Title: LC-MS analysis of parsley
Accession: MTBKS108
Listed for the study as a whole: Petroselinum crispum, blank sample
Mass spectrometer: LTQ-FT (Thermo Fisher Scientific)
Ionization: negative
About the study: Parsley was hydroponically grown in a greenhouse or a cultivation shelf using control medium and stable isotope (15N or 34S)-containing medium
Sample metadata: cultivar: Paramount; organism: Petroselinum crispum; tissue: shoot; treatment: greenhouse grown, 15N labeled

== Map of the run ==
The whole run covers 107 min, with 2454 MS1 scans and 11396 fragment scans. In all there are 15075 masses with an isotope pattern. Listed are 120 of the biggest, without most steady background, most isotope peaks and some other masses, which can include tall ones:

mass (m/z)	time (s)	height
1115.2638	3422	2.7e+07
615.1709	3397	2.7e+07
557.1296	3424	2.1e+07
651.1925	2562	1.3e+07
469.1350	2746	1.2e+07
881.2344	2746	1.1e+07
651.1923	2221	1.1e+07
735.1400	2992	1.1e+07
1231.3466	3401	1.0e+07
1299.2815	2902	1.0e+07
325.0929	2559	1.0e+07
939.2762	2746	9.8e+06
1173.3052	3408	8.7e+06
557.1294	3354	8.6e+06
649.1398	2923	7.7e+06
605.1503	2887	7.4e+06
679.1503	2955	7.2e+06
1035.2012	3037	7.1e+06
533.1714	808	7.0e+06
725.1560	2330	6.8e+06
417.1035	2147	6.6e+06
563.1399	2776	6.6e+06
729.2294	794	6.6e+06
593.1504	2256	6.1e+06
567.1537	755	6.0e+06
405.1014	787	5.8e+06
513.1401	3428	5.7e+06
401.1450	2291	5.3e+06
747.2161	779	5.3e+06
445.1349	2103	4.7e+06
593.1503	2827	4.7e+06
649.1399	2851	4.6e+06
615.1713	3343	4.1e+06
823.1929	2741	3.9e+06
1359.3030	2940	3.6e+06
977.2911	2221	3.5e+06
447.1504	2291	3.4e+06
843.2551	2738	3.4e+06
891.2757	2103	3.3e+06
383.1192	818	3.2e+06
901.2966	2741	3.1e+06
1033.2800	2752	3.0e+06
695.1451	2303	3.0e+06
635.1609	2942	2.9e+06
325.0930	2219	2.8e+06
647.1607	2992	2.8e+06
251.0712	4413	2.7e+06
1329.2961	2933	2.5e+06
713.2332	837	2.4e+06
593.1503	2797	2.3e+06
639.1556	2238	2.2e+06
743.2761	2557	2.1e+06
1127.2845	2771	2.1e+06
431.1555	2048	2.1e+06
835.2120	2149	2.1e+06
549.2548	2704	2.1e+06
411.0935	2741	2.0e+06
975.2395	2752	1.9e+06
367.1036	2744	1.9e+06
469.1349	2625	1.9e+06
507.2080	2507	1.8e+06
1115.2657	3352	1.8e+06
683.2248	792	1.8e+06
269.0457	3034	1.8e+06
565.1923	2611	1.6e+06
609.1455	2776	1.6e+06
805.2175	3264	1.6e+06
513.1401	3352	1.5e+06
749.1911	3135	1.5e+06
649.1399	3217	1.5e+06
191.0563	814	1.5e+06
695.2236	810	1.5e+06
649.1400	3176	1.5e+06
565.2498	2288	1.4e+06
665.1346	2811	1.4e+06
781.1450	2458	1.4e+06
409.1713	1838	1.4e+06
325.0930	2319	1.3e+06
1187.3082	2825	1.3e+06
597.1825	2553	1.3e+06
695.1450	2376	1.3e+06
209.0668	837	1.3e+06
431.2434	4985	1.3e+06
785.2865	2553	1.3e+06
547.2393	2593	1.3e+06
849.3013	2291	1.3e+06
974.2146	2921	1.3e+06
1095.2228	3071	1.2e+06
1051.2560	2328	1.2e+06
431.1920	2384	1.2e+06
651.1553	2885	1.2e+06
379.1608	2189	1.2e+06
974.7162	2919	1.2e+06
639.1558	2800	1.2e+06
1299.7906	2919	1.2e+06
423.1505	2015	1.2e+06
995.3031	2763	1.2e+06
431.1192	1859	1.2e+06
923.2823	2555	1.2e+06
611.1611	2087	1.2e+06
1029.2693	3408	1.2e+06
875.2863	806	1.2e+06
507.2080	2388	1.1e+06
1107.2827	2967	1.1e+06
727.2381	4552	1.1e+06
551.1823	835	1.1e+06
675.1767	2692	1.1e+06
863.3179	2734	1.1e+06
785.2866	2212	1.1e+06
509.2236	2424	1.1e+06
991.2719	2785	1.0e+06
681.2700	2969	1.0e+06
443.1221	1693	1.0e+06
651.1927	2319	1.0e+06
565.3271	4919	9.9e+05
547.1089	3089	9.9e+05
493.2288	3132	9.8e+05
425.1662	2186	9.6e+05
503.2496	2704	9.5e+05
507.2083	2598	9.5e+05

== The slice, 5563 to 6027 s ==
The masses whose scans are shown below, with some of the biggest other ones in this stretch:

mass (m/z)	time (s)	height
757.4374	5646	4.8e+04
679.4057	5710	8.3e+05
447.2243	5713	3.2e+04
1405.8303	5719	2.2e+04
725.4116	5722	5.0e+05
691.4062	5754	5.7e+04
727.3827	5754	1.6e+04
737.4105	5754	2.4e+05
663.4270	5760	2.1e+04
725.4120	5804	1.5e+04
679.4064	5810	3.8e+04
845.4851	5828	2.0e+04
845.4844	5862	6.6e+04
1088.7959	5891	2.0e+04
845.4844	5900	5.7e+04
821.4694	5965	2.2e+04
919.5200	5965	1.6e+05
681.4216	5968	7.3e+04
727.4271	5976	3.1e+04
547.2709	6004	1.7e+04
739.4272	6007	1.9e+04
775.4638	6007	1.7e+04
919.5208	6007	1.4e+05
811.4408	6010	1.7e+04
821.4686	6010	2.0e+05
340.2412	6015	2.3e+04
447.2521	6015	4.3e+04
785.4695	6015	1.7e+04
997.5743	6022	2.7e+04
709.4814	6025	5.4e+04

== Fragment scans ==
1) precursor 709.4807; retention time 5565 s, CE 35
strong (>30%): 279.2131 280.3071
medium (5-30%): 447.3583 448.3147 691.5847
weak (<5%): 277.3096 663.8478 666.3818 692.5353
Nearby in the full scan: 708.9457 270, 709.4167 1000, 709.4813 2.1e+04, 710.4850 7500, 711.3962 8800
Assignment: C40H70O8P-; most likely C40H71O8P as [M-H]-. No structure assigned. Class: Glycerophospholipids. A better scan would help confirm this.
Annotated peaks:
  279.2131 C21H27-

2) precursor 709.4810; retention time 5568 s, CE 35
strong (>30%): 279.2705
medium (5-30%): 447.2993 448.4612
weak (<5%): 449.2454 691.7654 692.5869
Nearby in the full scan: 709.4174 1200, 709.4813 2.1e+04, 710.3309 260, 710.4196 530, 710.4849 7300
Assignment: C40H70O8P-; most likely C40H71O8P as [M-H]-. No structure assigned. Class: Glycerophospholipids. A better scan would help confirm this.
Annotated peaks:
  279.2705 C19H35O-

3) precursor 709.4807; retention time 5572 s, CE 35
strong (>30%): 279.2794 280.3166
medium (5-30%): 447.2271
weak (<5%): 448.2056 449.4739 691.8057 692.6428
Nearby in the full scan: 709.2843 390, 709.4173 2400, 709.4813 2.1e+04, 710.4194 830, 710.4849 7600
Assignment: Tentative composition C40H70O8P-. A better scan would help confirm this. Much of the strong signal is not assigned to this ion.

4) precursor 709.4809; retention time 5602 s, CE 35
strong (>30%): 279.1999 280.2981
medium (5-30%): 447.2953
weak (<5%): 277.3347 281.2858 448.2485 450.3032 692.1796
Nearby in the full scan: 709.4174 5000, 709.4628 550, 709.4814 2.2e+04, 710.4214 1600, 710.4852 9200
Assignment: Tentative composition C40H70O8P-. A better scan would help confirm this. Much of the strong signal is not assigned to this ion.

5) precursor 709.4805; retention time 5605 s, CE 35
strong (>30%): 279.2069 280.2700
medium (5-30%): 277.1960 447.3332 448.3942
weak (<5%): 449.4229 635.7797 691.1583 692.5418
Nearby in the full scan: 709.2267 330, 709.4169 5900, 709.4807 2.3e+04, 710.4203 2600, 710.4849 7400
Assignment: Tentative composition C40H70O8P-. A better scan would help confirm this.

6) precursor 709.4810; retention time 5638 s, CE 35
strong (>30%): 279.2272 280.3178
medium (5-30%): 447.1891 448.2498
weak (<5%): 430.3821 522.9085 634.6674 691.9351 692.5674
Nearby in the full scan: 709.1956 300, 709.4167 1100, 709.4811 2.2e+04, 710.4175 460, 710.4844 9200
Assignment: Tentative composition C40H70O8P-.

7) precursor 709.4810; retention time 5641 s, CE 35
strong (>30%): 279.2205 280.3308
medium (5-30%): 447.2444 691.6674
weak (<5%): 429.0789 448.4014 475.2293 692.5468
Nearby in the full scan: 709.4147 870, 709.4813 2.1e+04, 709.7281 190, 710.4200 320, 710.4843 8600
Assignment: Tentative composition C40H70O8P-. A better scan would help confirm this.

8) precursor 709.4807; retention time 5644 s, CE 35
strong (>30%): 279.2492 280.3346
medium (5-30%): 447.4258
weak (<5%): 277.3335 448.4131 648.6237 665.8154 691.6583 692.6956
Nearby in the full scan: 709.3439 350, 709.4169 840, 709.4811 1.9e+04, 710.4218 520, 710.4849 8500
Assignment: Tentative composition C40H70O8P-. A better scan would help confirm this. Much of the strong signal is not assigned to this ion.

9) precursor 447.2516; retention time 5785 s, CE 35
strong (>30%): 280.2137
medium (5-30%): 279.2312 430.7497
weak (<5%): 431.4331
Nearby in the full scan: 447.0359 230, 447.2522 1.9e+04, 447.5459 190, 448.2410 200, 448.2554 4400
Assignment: Unassigned.

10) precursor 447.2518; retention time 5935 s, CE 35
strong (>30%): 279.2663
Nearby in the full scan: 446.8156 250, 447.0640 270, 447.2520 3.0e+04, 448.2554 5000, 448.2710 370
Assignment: Ion formula C22H40O7P-; adduct and structure open. A better scan would help confirm this. Much of the strong signal is not assigned to this ion.

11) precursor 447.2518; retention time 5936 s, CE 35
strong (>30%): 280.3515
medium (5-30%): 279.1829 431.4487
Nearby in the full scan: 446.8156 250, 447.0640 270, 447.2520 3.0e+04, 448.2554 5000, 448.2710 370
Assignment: Ion formula C22H40O7P-; adduct and structure open. A better scan would help confirm this. Much of the strong signal is not assigned to this ion.

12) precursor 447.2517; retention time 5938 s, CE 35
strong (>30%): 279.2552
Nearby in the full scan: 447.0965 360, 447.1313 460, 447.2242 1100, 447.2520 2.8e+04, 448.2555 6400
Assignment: Ion formula C22H40O7P-; adduct and structure open. A better scan would help confirm this.

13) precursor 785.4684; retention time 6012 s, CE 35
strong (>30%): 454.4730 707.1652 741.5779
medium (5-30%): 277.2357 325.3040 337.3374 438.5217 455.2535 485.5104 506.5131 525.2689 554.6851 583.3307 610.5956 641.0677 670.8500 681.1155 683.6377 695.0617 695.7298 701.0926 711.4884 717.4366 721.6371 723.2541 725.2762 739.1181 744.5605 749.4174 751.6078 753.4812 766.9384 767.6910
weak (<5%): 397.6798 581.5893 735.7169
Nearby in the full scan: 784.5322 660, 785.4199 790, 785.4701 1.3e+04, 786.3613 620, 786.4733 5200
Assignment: Tentative composition C41H69O14-. Much of the strong signal is not assigned to this ion.

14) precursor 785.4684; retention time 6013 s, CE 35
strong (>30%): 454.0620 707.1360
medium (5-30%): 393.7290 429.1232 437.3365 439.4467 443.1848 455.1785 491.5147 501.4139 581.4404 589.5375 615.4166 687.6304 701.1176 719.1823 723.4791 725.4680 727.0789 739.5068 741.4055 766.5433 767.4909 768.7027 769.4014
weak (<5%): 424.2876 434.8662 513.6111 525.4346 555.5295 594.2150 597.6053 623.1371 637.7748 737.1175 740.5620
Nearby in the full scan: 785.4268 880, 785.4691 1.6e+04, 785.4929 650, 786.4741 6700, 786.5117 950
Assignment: Tentative composition C41H69O14-. Much of the strong signal is not assigned to this ion.

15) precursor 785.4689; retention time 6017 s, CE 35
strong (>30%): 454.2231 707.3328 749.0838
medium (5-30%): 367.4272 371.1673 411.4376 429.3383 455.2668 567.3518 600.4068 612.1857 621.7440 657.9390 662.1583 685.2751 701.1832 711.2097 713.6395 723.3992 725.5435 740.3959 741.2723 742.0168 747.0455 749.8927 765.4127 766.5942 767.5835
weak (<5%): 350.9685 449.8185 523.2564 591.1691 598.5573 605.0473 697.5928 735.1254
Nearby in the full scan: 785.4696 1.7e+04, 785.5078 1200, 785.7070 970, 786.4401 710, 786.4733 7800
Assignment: Tentative composition C41H69O14-. Much of the strong signal is not assigned to this ion.

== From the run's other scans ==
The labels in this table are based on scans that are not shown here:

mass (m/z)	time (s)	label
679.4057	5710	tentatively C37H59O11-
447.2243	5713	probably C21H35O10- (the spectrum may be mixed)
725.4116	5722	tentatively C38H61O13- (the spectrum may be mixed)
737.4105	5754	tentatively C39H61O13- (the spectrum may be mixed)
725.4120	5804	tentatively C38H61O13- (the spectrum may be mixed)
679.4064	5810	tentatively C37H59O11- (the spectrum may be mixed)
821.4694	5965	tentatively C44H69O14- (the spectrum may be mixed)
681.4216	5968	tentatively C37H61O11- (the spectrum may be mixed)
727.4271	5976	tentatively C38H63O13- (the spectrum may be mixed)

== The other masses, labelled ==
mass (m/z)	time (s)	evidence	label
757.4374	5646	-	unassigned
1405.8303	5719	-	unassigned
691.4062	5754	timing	probably [M-H]- of the molecule that gives 737.4105 (tentatively C38H60O11)
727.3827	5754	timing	probably [M+Cl]- of the molecule that gives 737.4105 (tentatively C38H60O11)
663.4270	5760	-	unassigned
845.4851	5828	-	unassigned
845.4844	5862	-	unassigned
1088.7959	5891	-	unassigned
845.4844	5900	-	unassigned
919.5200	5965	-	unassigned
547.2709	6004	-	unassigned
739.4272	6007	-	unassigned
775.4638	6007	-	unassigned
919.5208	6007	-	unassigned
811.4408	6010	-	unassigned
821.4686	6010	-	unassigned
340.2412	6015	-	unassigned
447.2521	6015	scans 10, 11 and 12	probably C22H40O7P- (the spectrum may be mixed)
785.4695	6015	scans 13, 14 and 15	tentatively C41H69O14- (the spectrum may be mixed)
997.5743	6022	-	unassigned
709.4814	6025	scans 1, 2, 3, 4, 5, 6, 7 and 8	probably C40H71O8P [M-H]-

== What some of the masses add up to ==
- At 5754 s, 3 masses probably come from one molecule, C38H60O11: 737.4105 [M+HCOO]-, 691.4062 [M-H]- and 727.3827 [M+Cl]-.